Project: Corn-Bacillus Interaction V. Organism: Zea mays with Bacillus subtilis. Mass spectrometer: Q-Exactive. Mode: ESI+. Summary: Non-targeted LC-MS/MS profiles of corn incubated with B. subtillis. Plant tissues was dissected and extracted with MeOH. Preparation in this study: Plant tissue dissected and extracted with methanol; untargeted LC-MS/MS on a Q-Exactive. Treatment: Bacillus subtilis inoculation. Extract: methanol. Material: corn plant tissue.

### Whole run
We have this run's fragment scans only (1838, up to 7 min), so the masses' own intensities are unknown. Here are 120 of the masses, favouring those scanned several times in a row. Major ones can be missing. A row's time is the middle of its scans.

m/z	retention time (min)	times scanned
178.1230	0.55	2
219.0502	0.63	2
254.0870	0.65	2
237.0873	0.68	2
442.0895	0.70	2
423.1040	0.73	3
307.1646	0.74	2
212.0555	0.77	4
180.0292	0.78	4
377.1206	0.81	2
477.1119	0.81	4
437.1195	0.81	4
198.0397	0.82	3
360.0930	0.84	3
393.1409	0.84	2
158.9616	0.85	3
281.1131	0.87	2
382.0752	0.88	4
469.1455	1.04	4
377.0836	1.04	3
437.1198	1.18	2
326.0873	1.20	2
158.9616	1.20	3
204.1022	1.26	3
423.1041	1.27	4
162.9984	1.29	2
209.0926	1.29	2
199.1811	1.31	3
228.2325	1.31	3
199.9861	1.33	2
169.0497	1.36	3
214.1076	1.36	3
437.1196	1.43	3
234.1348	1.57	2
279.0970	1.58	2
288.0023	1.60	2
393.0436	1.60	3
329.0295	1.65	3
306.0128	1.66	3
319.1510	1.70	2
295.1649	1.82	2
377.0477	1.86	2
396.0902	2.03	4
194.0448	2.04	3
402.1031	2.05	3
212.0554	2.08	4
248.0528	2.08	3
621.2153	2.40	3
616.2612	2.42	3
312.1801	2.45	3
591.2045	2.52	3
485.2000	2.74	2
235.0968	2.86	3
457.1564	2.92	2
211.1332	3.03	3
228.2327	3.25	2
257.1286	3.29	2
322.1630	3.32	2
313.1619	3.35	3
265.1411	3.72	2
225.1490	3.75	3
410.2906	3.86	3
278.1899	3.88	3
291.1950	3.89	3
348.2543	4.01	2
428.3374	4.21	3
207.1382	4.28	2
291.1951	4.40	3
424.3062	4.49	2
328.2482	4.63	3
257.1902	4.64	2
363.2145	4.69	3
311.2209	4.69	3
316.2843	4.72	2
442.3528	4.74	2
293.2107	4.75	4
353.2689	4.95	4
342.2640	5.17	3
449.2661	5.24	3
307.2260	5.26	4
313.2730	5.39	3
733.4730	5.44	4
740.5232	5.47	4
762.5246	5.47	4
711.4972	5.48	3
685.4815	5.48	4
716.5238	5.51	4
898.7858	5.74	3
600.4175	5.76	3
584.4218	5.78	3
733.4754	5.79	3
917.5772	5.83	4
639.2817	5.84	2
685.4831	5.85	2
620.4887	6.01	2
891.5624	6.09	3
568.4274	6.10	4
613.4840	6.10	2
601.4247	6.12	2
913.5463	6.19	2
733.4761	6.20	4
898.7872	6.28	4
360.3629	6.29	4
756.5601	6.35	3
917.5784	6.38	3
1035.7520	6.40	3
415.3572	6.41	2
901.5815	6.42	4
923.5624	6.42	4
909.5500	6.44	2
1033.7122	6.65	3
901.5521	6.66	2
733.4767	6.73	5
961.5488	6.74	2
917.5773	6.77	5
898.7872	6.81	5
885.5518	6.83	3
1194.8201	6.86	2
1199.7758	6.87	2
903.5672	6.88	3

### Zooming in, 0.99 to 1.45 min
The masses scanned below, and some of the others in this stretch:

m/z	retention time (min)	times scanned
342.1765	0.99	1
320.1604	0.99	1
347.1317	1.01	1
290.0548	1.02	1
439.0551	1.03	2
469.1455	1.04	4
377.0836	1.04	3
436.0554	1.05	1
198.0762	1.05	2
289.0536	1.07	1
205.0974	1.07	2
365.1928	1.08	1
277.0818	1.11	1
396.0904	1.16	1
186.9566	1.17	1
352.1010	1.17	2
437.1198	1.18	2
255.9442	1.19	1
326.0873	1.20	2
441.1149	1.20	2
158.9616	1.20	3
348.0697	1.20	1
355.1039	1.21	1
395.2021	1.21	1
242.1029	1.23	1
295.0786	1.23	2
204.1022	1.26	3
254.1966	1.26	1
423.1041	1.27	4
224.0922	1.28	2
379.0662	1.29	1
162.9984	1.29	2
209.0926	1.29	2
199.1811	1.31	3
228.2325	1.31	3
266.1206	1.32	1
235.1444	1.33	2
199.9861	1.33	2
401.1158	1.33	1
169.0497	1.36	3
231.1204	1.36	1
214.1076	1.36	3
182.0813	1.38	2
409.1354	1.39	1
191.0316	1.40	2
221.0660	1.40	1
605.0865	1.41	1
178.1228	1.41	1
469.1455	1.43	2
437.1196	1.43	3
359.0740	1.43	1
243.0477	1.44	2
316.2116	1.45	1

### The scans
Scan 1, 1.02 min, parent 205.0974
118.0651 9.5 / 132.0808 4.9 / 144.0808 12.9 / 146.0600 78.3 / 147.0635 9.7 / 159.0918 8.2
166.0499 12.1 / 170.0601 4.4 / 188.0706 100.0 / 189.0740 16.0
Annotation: Tryptophan, C11H12N2O2, [M+H]+, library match (level 2). SMILES NC(Cc1c[nH]c2ccccc12)C(=O)O The spectrum does not separate it from O=C(O)CNCc1c[nH]c2ccccc12.
Fragment ions: 118.0651 C8H8N+; 132.0808 C9H10N+; 144.0808 C10H10N+; 146.0600 C9H8NO+; 159.0918 C10H11N2+; 170.0601 C11H8NO+; 188.0706 C11H10NO2+

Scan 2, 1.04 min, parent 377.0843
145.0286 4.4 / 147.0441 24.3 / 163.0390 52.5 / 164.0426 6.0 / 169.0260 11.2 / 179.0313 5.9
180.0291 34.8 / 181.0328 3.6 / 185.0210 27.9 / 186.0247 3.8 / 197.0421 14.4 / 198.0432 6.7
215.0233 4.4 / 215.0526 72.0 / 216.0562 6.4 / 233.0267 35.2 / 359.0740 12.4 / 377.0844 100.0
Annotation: Formula C16H18O9, ion [M+Na]+. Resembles Chlorogenic Acid (O=C(C=Cc1ccc(O)c(O)c1)OC1CC(O)(C(=O)O)CC(O)C1O) but not peak for peak; possibly an isomer. The isomer Cryptochlorogenic acid (O=C(C=Cc1ccc(O)c(O)c1)OC1C(O)CC(O)(C(=O)O)CC1O) fits about as well.
Fragment ions: 163.0390 C9H7O3+; 179.0313 C7H8NaO4+; 185.0210 C9H6NaO3+; 197.0421 C7H10NaO5+; 215.0526 C7H12NaO6+; 359.0740 C16H16NaO8+; 377.0844 precursor

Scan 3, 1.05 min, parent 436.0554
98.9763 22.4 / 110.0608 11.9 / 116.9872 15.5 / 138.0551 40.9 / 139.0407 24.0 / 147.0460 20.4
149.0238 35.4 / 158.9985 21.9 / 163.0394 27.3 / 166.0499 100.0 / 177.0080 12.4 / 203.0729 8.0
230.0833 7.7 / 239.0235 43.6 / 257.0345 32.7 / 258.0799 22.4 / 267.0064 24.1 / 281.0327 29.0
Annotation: By mass alone: 138.0551 C7H8NO2+, 110.0608 C6H8NO+. No confident formula. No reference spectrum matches.

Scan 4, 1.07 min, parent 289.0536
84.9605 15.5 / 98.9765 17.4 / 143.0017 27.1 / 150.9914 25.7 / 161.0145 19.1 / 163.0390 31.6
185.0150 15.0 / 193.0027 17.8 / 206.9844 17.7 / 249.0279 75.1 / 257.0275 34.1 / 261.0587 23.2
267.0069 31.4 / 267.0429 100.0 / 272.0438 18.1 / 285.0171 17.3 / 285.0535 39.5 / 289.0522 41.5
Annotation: Probably not a sample metabolite as such: iron adduct ion, FeC11H20NO2Cl+.

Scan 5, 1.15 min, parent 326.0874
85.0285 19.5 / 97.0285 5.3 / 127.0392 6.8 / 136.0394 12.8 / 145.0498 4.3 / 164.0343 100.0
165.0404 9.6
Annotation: Likely formula C14H15NO8 ([M+H]+, ion C14H16NO8+).
Candidates, with the chance of each: DIBOA + O-Hex, O=C1C(OC2OC(CO)C(O)C(O)C2O)Oc2ccccc2N1O as [M+H-H2O]+: 6%; O=C1Nc2c(OC3OC(CO)C(O)C(O)C3O)cccc2C1=O as [M+H]+ (in silico): 4%; O=C1Nc2ccc(OC3OC(CO)C(O)C(O)C3O)cc2C1=O as [M+H]+ (in silico): 3%; none of these: 87%
Fragment ions: 85.0285 C4H5O2+; 97.0285 C5H5O2+; 127.0392 C6H7O3+; 136.0394 C7H6NO2+; 145.0498 C6H9O4+; 164.0343 C8H6NO3+

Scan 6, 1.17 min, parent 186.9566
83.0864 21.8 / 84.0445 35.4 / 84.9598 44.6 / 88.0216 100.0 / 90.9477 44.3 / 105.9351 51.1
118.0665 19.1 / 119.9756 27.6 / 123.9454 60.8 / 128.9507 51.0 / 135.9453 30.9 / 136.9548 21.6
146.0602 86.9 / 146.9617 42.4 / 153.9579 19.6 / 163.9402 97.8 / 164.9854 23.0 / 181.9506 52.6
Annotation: Likely inorganic or metal-containing ion.

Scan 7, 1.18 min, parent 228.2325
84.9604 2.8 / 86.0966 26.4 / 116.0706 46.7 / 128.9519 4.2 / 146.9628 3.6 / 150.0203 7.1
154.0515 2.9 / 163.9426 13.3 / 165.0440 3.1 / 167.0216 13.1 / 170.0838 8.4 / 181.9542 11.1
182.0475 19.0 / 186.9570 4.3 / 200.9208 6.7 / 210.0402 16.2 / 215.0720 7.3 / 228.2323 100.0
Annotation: Ion formula probably C14H30NO+. A better scan would help confirm this.

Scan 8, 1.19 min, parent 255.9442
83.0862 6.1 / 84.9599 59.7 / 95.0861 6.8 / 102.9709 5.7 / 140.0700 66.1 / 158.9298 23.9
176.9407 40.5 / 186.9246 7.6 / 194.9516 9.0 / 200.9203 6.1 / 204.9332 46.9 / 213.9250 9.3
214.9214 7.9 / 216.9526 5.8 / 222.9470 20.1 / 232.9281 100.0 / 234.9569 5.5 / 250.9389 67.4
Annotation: Likely inorganic or metal-containing ion.

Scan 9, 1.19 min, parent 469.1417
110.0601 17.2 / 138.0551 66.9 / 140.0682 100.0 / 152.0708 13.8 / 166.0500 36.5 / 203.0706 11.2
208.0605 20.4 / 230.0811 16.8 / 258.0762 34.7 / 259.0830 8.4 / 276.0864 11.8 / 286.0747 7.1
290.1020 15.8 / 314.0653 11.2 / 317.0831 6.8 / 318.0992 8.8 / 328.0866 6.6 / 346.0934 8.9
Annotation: By mass alone: 152.0708 C8H10NO2+, 138.0551 C7H8NO2+, 110.0601 C6H8NO+. No confident formula. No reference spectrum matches.

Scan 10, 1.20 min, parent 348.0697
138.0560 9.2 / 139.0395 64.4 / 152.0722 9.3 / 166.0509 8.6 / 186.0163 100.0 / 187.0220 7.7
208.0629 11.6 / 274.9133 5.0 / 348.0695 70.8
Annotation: Comes out with scan 5, and the two masses fit one molecule, C14H15NO8, as [M+H]+ there and [M+Na]+ here. The ion is then C14H15NNaO8+.
Fragment ions: 138.0560 C7H8NO2+; 139.0395 C7H7O3+; 166.0509 C8H8NO3+; 186.0163 C8H5NNaO3+; 348.0695 precursor

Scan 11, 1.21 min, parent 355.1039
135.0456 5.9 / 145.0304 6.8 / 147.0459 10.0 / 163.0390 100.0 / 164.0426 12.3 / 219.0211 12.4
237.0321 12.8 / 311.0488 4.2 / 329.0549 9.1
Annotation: Tentatively Chlorogenic Acid, O=C(C=Cc1ccc(O)c(O)c1)OC1CC(O)(C(=O)O)CC(O)C1O (C16H18O9, [M+H]+).
Candidates for C16H18O9 [M+H]+, with the chance of each: Chlorogenic Acid, O=C(C=Cc1ccc(O)c(O)c1)OC1CC(O)(C(=O)O)CC(O)C1O: 55%; Cryptochlorogenic acid, O=C(C=Cc1ccc(O)c(O)c1)OC1C(O)CC(O)(C(=O)O)CC1O: 5%; 1-Caffeoylquinic acid, O=C(C=Cc1ccc(O)c(O)c1)OC1(C(=O)O)CC(O)C(O)C(O)C1: 4%; none of these: 36%
Fragment ions: 163.0390 C9H7O3+

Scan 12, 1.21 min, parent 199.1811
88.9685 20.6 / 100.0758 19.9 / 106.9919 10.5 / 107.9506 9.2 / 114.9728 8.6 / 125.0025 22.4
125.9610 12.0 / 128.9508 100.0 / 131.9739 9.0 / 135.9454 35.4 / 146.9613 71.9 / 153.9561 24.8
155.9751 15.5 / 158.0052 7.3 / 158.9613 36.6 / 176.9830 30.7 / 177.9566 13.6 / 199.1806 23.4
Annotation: Ion formula probably C11H23N2O+. This spectrum alone may not be enough to confirm it. Some main peaks are unassigned, so the spectrum may be mixed.

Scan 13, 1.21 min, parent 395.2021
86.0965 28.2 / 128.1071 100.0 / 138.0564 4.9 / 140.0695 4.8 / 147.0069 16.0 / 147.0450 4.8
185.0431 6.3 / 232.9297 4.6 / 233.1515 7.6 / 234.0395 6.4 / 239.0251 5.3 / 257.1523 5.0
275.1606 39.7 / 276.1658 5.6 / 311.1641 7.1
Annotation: By mass alone: 128.1071 C7H14NO+, 86.0965 C5H12N+. Commonly read as 86.0965 (leucine or isoleucine immonium), though other structures fit. No confident formula. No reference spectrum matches.

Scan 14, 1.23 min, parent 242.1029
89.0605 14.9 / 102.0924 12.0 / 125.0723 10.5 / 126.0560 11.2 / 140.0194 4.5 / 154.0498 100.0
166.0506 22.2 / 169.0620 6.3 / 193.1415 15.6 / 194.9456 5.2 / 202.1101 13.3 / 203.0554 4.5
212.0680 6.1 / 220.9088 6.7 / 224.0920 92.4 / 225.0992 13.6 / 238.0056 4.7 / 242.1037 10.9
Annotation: Likely formula C11H15NO5 ([M+H]+, ion C11H16NO5+).
Fragment ions: 89.0605 C4H9O2+; 154.0498 C7H8NO3+; 166.0506 C8H8NO3+; 224.0920 C11H14NO4+; 225.0992 C11H15NO4+•; 242.1037 precursor

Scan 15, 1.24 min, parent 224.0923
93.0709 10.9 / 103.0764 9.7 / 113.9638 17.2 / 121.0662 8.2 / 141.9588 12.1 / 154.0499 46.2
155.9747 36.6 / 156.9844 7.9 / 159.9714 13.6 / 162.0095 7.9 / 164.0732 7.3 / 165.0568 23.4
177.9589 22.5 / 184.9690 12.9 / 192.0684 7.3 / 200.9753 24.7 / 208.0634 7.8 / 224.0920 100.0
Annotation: Ion formula probably C11H14NO4+. This ion alone may not settle the call.

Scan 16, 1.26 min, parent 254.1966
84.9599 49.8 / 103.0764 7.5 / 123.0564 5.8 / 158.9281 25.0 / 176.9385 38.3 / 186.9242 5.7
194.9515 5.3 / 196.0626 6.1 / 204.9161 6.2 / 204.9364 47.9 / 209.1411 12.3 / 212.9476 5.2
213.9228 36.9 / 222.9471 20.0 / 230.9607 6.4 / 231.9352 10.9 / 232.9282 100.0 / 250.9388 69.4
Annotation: Ion formula probably C11H28NO5+. A better scan would help confirm this. Some main peaks are unassigned, so the spectrum may be mixed.

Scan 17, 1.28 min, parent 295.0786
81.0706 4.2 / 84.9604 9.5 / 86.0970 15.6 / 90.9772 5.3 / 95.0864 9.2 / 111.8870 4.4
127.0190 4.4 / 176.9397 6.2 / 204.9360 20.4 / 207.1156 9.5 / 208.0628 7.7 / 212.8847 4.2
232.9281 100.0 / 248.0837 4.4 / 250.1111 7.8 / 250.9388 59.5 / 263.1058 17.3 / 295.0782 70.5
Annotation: By mass alone: 95.0864 C7H11+, 86.0970 C5H12N+. Commonly read as 86.0970 (leucine or isoleucine immonium), though other structures fit. No confident formula. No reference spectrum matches.

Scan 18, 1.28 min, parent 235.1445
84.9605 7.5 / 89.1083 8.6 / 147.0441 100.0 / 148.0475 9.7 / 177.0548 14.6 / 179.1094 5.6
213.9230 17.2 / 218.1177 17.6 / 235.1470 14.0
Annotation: [M+H]+ of C13H18N2O2, probably Coumaroyl putrescin, NCCCCNC(=O)C=Cc1ccc(O)cc1. A better scan would help confirm this.
Candidates for C13H18N2O2 [M+H]+, with the chance of each: Coumaroyl putrescin, NCCCCNC(=O)C=Cc1ccc(O)cc1: 80%; none of these: 20%
Fragment ions: 89.1083 C4H13N2+ from *NCCCCN; 147.0441 C9H7O2+ coumaroyl acylium; 218.1177 C13H16NO2+; 235.1470 precursor

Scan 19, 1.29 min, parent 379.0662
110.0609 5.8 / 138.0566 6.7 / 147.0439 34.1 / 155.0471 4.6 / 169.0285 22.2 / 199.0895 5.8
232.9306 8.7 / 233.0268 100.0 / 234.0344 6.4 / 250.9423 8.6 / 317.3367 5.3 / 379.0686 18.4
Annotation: Tentatively Coumaroyl + C6H9O8, O=C(C=Cc1ccc(O)cc1)OC(C(=O)O)C(O)C(O)C(O)C(=O)O (C15H16O10, [M+Na]+).
Candidates for C15H16O10 [M+Na]+, with the chance of each: Coumaroyl + C6H9O8, O=C(C=Cc1ccc(O)cc1)OC(C(=O)O)C(O)C(O)C(O)C(=O)O: 64%; none of these: 36%
Fragment ions: 147.0439 C9H7O2+; 155.0471 C9H8NaO+; 233.0268 C6H10NaO8+

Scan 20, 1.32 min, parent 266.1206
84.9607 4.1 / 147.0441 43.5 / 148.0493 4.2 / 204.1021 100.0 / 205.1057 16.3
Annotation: Likely formula C14H20NO2S ([M]+, ion C14H20NO2S+).
Candidates for C14H20NO2S [M]+, with the chance of each: C[S+](C)CCCNC(=O)C=Cc1ccc(O)cc1 (in silico): 24%; none of these: 76%
Fragment ions: 147.0441 C9H7O2+; 204.1021 C12H14NO2+

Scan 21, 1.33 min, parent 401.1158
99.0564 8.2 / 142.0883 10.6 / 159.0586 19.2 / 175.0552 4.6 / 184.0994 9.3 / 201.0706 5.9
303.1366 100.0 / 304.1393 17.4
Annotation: Tentatively S-acetylphosphopantotheine, CC(=O)SCCNC(=O)CCNC(=O)C(O)C(C)(C)COP(=O)(O)O (C13H25N2O8PS, [M+H]+).
Candidates for C13H25N2O8PS [M+H]+, with the chance of each: S-acetylphosphopantotheine, CC(=O)SCCNC(=O)CCNC(=O)C(O)C(C)(C)COP(=O)(O)O: 68%; none of these: 32%
Fragment ions: 159.0586 C6H11N2OS+; 201.0706 C6H18O3PS+; 303.1366 C13H23N2O4S+

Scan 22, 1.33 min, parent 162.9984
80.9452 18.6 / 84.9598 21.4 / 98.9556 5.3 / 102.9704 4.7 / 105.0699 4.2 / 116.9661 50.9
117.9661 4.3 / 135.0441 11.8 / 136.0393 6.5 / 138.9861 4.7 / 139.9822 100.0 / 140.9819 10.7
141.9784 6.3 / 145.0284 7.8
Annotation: Likely inorganic or metal-containing ion.

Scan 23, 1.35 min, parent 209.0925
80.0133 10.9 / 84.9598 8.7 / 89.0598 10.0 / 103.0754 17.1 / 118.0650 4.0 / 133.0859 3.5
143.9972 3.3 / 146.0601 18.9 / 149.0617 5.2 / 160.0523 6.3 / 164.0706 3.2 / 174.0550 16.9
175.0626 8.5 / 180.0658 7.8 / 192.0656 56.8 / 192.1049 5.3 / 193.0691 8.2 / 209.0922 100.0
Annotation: Ion formula C10H13N2O3+; adduct and structure open.
Candidates for C10H9NO3 [M+NH4]+, with the chance of each: 7-(hydroxyamino)-4-methylchromen-2-one, Cc1cc(=O)oc2cc(NO)ccc12: 17%; none of these: 83%
Fragment ions: 80.0133 C4H2NO+; 89.0598 C4H9O2+; 118.0650 C8H8N+; 146.0601 C9H8NO+; 164.0706 C9H10NO2+; 174.0550 C10H8NO2+; 175.0626 C10H9NO2+•; 180.0658 C9H10NO3+; 192.0656 C10H10NO3+; 209.0922 precursor

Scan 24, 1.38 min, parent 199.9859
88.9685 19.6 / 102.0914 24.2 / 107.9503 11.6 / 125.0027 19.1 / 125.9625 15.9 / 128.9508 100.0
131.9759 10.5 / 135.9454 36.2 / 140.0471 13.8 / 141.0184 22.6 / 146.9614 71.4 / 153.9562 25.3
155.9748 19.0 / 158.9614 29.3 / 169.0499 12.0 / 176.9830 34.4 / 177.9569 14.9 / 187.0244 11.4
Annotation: Likely inorganic or metal-containing ion.

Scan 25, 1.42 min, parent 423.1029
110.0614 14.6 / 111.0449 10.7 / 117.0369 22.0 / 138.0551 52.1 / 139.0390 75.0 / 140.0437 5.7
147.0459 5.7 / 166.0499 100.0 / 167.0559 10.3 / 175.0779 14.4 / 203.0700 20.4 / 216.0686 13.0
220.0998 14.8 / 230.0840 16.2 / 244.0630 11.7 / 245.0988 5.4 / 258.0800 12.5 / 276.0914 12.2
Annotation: Tentatively DIMBOA, COc1ccc2c(c1)OC(O)C(=O)N2O (C9H9NO5, [2M+H]+). This ion alone may not settle the call.
Fragment ions: 111.0449 C6H7O2+; 138.0551 C7H8NO2+; 139.0390 C7H7O3+; 166.0499 C8H8NO3+; 203.0700 C12H11O3+; 216.0686 C15H8N2+•; 220.0998 C15H12N2+•; 230.0840 C16H10N2+•; 258.0800 C17H10N2O+•

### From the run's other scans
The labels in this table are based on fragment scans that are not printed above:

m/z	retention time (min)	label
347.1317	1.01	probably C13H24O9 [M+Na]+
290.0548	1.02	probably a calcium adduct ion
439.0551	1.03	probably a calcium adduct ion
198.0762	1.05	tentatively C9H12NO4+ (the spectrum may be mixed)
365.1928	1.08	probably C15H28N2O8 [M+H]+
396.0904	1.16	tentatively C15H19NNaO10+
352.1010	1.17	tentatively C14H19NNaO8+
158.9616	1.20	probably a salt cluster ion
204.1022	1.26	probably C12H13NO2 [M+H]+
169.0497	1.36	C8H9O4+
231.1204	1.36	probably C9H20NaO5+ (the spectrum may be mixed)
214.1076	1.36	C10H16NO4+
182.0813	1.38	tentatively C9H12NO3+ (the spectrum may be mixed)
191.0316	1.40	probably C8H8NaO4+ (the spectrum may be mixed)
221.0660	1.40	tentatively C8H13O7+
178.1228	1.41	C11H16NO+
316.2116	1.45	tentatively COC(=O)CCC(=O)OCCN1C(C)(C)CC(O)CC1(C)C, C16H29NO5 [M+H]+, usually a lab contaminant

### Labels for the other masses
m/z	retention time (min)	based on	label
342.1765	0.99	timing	probably [M+NH4]+ of the molecule that gives 347.1317 (C13H24O9)
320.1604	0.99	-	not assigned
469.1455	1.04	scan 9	not assigned
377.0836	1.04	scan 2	tentatively Chlorogenic Acid or an isomer, C16H18O9 [M+Na]+
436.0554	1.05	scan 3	not assigned
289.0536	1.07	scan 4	probably an iron adduct ion
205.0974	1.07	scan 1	putatively Tryptophan or an isomer, C11H12N2O2 [M+H]+
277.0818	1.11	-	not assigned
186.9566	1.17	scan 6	probably an inorganic or metal-containing ion
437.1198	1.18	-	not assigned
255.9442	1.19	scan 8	probably an inorganic or metal-containing ion
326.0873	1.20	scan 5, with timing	probably [M+H]+ of the molecule that gives 348.0697 (C14H15NO8)
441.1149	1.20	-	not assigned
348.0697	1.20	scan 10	probably C14H15NO8 [M+Na]+
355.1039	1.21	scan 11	tentatively Chlorogenic Acid, C16H18O9 [M+H]+
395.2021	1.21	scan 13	not assigned
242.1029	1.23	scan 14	probably C11H15NO5 [M+H]+
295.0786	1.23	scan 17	not assigned
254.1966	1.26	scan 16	tentatively C11H28NO5+ (the spectrum may be mixed)
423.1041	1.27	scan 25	tentatively DIMBOA, C9H9NO5 [2M+H]+
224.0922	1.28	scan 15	tentatively C11H14NO4+
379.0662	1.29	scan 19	tentatively Coumaroyl + C6H9O8, C15H16O10 [M+Na]+
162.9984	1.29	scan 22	probably an inorganic or metal-containing ion
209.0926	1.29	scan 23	C10H13N2O3+
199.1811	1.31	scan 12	tentatively C11H23N2O+ (the spectrum may be mixed)
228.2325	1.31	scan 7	tentatively C14H30NO+
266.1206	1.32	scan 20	probably C14H20NO2S [M]+
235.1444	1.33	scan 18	likely Coumaroyl putrescin, C13H18N2O2 [M+H]+
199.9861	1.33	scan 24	probably an inorganic or metal-containing ion
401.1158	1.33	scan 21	tentatively S-acetylphosphopantotheine, C13H25N2O8PS [M+H]+
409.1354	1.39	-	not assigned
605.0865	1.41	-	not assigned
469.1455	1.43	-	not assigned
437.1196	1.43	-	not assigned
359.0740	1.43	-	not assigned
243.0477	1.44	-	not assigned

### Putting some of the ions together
- At 1.01 min, 2 masses probably come from one molecule, C13H24O9: 347.1317 [M+Na]+ and 342.1765 [M+NH4]+.
- At 1.20 min, 2 masses probably come from one molecule, C14H15NO8: 348.0697 [M+Na]+ and 326.0873 [M+H]+.